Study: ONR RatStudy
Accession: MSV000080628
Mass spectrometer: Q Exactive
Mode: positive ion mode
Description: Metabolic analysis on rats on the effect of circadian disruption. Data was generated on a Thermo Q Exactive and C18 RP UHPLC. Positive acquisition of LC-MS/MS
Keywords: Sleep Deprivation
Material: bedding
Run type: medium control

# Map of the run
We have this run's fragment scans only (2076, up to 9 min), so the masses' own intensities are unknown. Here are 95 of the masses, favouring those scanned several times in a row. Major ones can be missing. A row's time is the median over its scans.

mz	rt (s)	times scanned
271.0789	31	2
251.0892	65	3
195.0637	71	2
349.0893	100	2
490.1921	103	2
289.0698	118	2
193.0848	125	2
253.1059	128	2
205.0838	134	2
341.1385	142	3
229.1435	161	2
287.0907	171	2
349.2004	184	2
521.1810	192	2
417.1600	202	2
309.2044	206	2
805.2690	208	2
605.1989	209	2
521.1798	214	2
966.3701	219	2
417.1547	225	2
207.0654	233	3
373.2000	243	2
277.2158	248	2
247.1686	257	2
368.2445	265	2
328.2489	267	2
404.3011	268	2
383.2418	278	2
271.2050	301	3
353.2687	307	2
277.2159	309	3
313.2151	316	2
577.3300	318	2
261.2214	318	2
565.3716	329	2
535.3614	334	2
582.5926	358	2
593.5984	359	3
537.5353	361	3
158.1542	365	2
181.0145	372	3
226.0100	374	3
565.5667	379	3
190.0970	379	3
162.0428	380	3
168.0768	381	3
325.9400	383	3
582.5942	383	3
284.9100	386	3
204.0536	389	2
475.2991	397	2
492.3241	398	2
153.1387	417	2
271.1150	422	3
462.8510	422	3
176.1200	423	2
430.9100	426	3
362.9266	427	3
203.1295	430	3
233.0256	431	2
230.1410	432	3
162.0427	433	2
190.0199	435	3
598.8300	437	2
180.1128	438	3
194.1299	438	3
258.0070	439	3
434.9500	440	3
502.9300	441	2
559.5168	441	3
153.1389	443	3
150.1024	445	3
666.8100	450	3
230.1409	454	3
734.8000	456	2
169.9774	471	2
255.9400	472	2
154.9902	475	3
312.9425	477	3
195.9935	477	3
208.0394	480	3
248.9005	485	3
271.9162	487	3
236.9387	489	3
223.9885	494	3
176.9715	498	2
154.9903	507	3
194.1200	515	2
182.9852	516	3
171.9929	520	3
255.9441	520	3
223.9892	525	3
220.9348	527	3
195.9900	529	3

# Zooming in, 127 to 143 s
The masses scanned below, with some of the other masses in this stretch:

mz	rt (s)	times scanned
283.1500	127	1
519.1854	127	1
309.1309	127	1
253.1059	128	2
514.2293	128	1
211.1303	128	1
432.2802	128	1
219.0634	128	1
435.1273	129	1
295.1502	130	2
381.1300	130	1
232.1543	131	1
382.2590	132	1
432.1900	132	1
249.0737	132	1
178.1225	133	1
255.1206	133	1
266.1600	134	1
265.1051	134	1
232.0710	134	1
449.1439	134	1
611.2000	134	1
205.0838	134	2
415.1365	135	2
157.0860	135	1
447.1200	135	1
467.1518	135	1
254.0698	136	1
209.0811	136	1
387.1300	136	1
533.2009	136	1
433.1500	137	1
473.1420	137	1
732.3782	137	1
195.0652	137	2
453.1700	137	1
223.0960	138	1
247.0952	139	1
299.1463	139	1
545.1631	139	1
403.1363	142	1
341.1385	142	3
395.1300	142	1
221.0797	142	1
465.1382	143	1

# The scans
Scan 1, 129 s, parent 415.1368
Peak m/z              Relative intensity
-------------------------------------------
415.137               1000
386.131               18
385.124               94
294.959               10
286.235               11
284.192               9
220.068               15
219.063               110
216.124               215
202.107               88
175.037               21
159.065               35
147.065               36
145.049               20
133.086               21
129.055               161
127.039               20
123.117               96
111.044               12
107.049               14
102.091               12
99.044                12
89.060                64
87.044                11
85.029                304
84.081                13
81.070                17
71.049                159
Best ion formula, uncertain: C20H24NaO8+. This scan alone may not settle the call.
Fragment ions: 71.049 C4H7O+; 81.070 C6H9+; 85.029 C4H5O2+; 89.060 C4H9O2+; 99.044 C5H7O2+; 107.049 C7H7O+; 123.117 C9H15+; 127.039 C6H7O3+; 129.055 C6H9O3+; 133.086 C6H13O3+; 145.049 C6H9O4+; 147.065 C6H11O4+; 159.065 C7H11O4+; 175.037 C8H8NaO3+; 219.063 C10H12NaO4+; 385.124 C19H22NaO7+ (CH2O lost); 415.137 precursor

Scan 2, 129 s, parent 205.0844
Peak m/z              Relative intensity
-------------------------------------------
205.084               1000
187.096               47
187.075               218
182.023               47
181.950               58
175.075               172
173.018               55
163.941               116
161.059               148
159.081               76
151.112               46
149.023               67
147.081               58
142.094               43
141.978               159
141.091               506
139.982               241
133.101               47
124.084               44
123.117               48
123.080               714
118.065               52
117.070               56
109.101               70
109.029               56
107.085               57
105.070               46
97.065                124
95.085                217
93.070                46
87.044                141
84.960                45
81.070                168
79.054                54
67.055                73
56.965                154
Ion C10H14NaO3+, likely [M+Na]+ of C10H14O3; structure open. This scan alone may not settle the call.
Ranked candidates for C10H14O3 [M+Na]+: Dihydroconiferyl alcohol, COc1cc(CCCO)ccc1O: 0.23; other: 0.77
Fragment ions: 67.055 C5H7+; 79.054 C6H7+; 81.070 C6H9+; 87.044 C4H7O2+; 93.070 C7H9+; 95.085 C7H11+; 97.065 C6H9O+; 105.070 C8H9+; 107.085 C8H11+ (C2H3NaO3 lost); 109.029 C6H5O2+ (C4H9NaO lost); 109.101 C8H13+ (C2HNaO3 lost); 117.070 C9H9+; 123.080 C8H11O+ (C2H3NaO2 lost); 141.091 C8H13O2+ (C2HNaO lost); 147.081 C10H11O+; 205.084 precursor

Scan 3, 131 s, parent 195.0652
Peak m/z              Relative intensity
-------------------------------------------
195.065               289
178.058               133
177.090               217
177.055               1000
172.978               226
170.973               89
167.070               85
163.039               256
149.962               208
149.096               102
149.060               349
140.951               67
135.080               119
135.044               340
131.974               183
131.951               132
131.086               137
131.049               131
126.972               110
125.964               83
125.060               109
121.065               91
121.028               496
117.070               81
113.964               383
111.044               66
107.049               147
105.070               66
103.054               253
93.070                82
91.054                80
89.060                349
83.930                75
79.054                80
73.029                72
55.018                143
Ion formula C10H11O4+; adduct and structure open.
Fragment ions: 55.018 C3H3O+; 73.029 C3H5O2+; 79.054 C6H7+; 91.054 C7H7+; 93.070 C7H9+; 103.054 C8H7+ (C2H4O4 lost); 105.070 C8H9+ (C2H2O4 lost); 107.049 C7H7O+ (C3H4O3 lost); 111.044 C6H7O2+ (C4H4O2 lost); 117.070 C9H9+ (CH2O4 lost); 121.028 C7H5O2+ (C3H6O2 lost); 121.065 C8H9O+ (C2H2O3 lost); 125.060 C7H9O2+ (C3H2O2 lost); 131.049 C9H7O+ (CH2O2 + H2O lost); 135.044 C8H7O2+ (C2H4O2 lost); 149.060 C9H9O2+ (CH2O2 lost); 163.039 C9H7O3+ (CH4O lost); 167.070 C9H11O3+ (CO lost); 177.055 C10H9O3+ (H2O lost); 195.065 precursor

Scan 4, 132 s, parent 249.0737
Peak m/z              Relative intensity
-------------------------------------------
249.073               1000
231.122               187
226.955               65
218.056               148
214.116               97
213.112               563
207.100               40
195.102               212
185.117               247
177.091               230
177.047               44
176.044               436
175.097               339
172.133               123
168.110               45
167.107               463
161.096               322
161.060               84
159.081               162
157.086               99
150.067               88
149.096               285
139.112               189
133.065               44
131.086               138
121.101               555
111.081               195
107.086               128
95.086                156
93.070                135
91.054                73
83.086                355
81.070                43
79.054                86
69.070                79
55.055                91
Best ion formula, uncertain: C11H14NaO5+. This scan alone may not settle the call.
Fragment ions: 55.055 C4H7+; 69.070 C5H9+; 79.054 C6H7+; 81.070 C6H9+; 83.086 C6H11+; 91.054 C7H7+; 93.070 C7H9+; 95.086 C7H11+; 107.086 C8H11+; 111.081 C7H11O+; 121.101 C9H13+; 131.086 C10H11+; 133.065 C9H9O+; 150.067 C9H10O2+•; 157.086 C8H13O3+ (C3HNaO2 lost); 161.060 C10H9O2+; 176.044 C8H9NaO3+•; 218.056 C10H11NaO4+•; 249.073 precursor

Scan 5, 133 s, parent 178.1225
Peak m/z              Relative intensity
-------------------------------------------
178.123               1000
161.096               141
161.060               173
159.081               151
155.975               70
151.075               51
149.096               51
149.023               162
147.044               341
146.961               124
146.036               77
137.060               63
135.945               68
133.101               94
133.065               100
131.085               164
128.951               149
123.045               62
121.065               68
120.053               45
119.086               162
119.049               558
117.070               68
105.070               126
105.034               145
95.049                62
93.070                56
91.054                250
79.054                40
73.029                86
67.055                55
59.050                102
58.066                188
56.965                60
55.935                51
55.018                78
Ion C11H16NO+, likely [M+H]+ of C11H15NO; structure open.
Ranked candidates for C11H15NO [M+H]+: NCC1c2occc2CCC12CC2: 0.07; MMAI, COc1cc2c(cc1C)CC(N)C2: 0.06; NCC1c2ccoc2CCC12CC2: 0.03; other: 0.84
Fragment ions: 55.018 C3H3O+; 58.066 C3H8N+; 59.050 C3H7O+; 67.055 C5H7+; 79.054 C6H7+ (C5H9NO lost); 91.054 C7H7+ (C4H9NO lost); 93.070 C7H9+ (C4H7NO lost); 95.049 C6H7O+ (C5H9N lost); 105.034 C7H5O+ (C4H11N lost); 105.070 C8H9+ (C3H7NO lost); 117.070 C9H9+ (C2H7NO lost); 119.049 C8H7O+ (C3H9N lost); 119.086 C9H11+ (C2H5NO lost); 121.065 C8H9O+ (C3H7N lost); 131.085 C10H11+ (CH5NO lost); 133.065 C9H9O+ (C2H7N lost); 133.101 C10H13+ (CH3NO lost); 149.096 C10H13O+ (CH3N lost); 161.096 C11H13O+ (NH3 lost); 178.123 precursor

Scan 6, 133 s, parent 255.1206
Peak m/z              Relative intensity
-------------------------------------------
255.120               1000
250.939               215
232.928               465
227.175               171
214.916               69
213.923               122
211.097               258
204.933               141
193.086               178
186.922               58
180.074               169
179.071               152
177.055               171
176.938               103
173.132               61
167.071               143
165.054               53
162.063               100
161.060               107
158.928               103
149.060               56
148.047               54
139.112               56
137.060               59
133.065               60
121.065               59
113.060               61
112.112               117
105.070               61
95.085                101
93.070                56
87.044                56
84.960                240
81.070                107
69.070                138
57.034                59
Fragments with one fitting formula: 112.112 C7H14N+, 105.070 C8H9+, 95.085 C7H11+, 93.070 C7H9+, 87.044 C4H7O2+, 81.070 C6H9+, 69.070 C5H9+, 57.034 C3H5O+. No confident formula. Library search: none.

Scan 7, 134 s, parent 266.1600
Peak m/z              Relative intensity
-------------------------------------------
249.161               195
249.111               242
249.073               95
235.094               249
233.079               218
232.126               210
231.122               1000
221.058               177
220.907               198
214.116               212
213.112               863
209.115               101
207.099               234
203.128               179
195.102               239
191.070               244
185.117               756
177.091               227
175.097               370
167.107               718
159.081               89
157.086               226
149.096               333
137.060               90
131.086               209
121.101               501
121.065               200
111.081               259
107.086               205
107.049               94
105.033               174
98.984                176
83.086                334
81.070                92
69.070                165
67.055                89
[M+NH4]+ of C11H20O6; a weak lead is 2,3-dihydroxyundecanedioic acid, O=C(O)CCCCCCCC(O)C(O)C(=O)O or something close to it.
Fragment ions: 67.055 C5H7+; 69.070 C5H9+; 81.070 C6H9+; 83.086 C6H11+; 105.033 C7H5O+; 107.049 C7H7O+; 107.086 C8H11+; 111.081 C7H11O+; 121.065 C8H9O+; 121.101 C9H13+; 131.086 C10H11+; 137.060 C8H9O2+; 149.096 C10H13O+; 157.086 C8H13O3+; 167.107 C10H15O2+; 175.097 C8H15O4+ (C3H9NO2 lost); 177.091 C11H13O2+; 185.117 C10H17O3+; 195.102 C11H15O3+; 203.128 C10H19O4+ (CH5NO2 lost); 213.112 C11H17O4+ (2 H2O + NH3 lost); 231.122 C11H19O5+ (H2O + NH3 lost)

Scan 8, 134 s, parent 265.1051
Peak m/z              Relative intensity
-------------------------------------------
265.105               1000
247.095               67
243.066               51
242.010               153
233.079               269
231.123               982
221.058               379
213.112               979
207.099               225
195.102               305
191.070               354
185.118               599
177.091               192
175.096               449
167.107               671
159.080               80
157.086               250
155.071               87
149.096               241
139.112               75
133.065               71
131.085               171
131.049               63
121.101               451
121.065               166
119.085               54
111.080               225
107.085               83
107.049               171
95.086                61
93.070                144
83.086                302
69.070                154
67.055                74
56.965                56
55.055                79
Mass differences fit CH4O to 233.079. Fragments with one fitting formula: 131.085 C10H11+, 121.101 C9H13+, 119.085 C9H11+, 107.085 C8H11+, 95.086 C7H11+, 93.070 C7H9+, 83.086 C6H11+, 69.070 C5H9+, 67.055 C5H7+, 55.055 C4H7+. No confident formula. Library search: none.

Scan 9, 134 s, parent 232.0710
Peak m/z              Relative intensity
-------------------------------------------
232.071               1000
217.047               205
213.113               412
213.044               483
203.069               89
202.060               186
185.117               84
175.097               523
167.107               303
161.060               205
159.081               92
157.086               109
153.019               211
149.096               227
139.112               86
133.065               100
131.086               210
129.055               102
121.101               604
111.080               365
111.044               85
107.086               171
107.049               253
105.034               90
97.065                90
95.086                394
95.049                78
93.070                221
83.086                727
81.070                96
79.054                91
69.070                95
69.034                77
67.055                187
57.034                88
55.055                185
Mass differences fit CH2O to 202.060. Fragments with one fitting formula: 93.070 C7H9+, 81.070 C6H9+, 79.054 C6H7+, 69.070 C5H9+, 69.034 C4H5O+, 67.055 C5H7+, 57.034 C3H5O+, 55.055 C4H7+. No confident formula. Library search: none.

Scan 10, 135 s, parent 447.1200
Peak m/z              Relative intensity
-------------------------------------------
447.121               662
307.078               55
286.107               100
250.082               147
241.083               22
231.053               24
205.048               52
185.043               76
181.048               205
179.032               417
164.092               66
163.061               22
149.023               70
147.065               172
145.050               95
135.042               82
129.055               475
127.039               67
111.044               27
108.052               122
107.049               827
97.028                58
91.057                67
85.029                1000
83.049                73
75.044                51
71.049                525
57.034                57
Fragments with one fitting formula: 85.029 C4H5O2+, 75.044 C3H7O2+, 57.034 C3H5O+. No confident formula. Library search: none.

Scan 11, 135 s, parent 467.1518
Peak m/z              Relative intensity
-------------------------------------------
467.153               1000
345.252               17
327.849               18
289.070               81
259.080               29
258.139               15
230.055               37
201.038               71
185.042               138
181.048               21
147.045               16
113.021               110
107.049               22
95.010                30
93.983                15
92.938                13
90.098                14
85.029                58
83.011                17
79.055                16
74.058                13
Ion C20H28NaO11+, likely [M+Na]+ of C20H28O11; structure open.
Fragment ions: 79.055 C6H7+; 83.011 C2H4NaO2+; 85.029 C4H5O2+; 95.010 C3H4NaO2+; 107.049 C7H7O+; 113.021 C3H6NaO3+; 147.045 C9H7O2+; 181.048 C7H10NaO4+; 185.042 C6H10NaO5+; 201.038 C6H10NaO6+; 230.055 C11H11NaO4+•; 289.070 C13H14NaO6+; 467.153 precursor

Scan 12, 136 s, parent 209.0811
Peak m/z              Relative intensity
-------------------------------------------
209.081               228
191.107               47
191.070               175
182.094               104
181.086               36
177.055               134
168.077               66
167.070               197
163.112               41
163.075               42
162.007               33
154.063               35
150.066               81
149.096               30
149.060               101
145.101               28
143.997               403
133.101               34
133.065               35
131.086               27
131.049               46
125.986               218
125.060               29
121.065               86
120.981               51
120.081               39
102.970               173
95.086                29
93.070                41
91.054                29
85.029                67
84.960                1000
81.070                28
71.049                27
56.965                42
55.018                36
Ion formula C11H13O4+; adduct and structure open. This scan alone may not settle the call. Much of the strong signal is not assigned to this ion.

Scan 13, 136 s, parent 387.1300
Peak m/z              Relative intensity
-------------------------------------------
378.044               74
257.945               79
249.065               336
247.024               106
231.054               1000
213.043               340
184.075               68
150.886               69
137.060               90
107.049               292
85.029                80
Fragments with one fitting formula: 85.029 C4H5O2+. Formula candidates: C18H19N4O6+, score 0.37. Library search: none.

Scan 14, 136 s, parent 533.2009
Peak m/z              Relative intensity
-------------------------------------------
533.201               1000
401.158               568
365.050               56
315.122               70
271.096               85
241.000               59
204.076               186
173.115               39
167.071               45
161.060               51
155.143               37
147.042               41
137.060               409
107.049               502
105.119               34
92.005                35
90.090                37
Best ion formula, uncertain: C27H33O11+. This ion alone may not settle the call.
Fragment ions: 107.049 C7H7O+; 137.060 C8H9O2+; 155.143 C10H19O+; 161.060 C10H9O2+; 167.071 C9H11O3+; 241.000 C9H5O8+; 271.096 C16H15O4+; 315.122 C18H19O5+; 365.050 C16H13O10+; 401.158 C22H25O7+; 533.201 precursor

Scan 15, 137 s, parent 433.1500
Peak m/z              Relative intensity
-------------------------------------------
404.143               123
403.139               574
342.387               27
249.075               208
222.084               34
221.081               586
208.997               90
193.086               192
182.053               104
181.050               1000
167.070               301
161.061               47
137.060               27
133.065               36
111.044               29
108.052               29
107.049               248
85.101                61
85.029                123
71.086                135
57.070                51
Ion C22H25O9+, likely [M+H]+ of C22H24O9; structure open.
Ranked candidates for C22H24O9 [M+H]+: C=C(C(=O)c1cc(OC)c(O)c(OC)c1)C(CO)C(=O)c1cc(OC)c(O)c(OC)c1: 0.18; COc1cc(C2OC(=O)C3C(c4cc(OC)c(O)c(OC)c4)OCC23)cc(OC)c1O (in silico): 0.09; other: 0.73
Fragment ions: 57.070 C4H9+; 71.086 C5H11+; 85.029 C4H5O2+; 85.101 C6H13+; 107.049 C7H7O+; 161.061 C10H9O2+; 167.070 C9H11O3+; 181.050 C9H9O4+; 193.086 C11H13O3+; 221.081 C12H13O4+; 249.075 C13H13O5+; 403.139 C21H23O8+ (CH2O lost)

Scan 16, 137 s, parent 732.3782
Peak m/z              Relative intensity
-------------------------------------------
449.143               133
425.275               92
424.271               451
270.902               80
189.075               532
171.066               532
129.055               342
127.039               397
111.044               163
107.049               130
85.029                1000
Best ion formula, uncertain: C35H58NO15+.
Fragment ions: 85.029 C4H5O2+; 107.049 C7H7O+; 111.044 C6H7O2+; 127.039 C6H7O3+; 129.055 C6H9O3+; 171.066 C8H11O4+; 189.075 C8H13O5+; 424.271 C23H38NO6+

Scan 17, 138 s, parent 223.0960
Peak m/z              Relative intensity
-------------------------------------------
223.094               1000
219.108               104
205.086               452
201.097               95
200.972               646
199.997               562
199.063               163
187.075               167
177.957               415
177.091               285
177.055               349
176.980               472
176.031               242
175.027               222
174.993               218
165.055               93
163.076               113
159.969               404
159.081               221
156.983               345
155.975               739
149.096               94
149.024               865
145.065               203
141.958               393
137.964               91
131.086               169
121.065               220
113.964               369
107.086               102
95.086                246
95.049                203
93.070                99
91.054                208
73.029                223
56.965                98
Mass differences fit H2O to 205.086, CH2O2 to 177.091, C2H6O to 177.055, CH2O2 + H2O to 159.081. Fragments with one fitting formula: 131.086 C10H11+, 107.086 C8H11+, 95.086 C7H11+, 93.070 C7H9+, 91.054 C7H7+, 73.029 C3H5O2+. Often a marker: 91.054 (benzyl or tropylium); isomers are possible. No confident formula. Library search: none.

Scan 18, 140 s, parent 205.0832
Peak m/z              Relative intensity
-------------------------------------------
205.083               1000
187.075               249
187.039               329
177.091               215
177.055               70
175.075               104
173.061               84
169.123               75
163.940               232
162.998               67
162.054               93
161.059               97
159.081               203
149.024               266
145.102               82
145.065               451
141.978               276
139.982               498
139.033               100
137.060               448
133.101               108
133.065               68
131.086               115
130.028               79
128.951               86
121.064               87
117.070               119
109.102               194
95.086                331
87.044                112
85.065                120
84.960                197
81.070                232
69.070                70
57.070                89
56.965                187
Ion C10H14NaO3+, likely [M+Na]+ of C10H14O3; structure open.

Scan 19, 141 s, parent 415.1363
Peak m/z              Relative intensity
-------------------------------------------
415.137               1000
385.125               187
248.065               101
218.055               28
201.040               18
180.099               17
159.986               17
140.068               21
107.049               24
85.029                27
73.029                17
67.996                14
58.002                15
Ion C20H24NaO8+, likely [M+Na]+ of C20H24O8; structure open.
Fragment ions: 73.029 C3H5O2+; 85.029 C4H5O2+; 107.049 C7H7O+; 201.040 C8H9O6+; 218.055 C10H11NaO4+•; 248.065 C11H13NaO5+•; 385.125 C19H22NaO7+ (CH2O lost); 415.137 precursor

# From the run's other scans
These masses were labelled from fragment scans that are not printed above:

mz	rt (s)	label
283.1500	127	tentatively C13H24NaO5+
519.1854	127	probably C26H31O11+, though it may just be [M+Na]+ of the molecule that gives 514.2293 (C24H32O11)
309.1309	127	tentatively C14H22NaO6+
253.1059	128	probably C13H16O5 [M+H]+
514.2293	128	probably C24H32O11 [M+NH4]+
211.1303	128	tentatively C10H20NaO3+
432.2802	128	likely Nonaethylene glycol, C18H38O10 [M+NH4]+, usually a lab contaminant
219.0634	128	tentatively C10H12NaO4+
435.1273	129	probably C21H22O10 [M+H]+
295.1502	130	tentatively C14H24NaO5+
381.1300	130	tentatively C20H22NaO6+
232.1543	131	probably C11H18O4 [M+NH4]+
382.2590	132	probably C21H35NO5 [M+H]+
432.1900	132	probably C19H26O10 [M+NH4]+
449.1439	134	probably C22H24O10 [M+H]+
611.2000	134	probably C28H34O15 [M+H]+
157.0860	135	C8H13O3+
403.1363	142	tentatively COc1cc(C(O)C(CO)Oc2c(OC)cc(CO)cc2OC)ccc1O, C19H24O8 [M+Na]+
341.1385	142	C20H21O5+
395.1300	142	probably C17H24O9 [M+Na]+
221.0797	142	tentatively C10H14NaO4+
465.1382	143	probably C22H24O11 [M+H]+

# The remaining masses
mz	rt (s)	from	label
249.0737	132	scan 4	tentatively C11H14NaO5+
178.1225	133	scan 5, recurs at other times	probably C11H15NO [M+H]+ (perhaps background, or a peak's tail)
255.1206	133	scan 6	unknown
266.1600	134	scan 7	tentatively 2,3-dihydroxyundecanedioic acid or an isomer, C11H20O6 [M+NH4]+
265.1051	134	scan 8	unknown
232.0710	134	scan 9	unknown
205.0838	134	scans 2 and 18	probably C10H14O3 [M+Na]+
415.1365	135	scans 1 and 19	probably C20H24O8 [M+Na]+
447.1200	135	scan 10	unknown
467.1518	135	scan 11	probably C20H28O11 [M+Na]+
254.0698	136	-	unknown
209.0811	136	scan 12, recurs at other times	probably C11H13O4+ (the spectrum may be mixed) (perhaps background, or a peak's tail)
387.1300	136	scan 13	unknown
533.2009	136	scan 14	tentatively C27H33O11+
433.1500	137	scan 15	probably C22H24O9 [M+H]+
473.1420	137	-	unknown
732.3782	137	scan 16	tentatively C35H58NO15+
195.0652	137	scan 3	C10H11O4+
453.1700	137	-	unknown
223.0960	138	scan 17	unknown
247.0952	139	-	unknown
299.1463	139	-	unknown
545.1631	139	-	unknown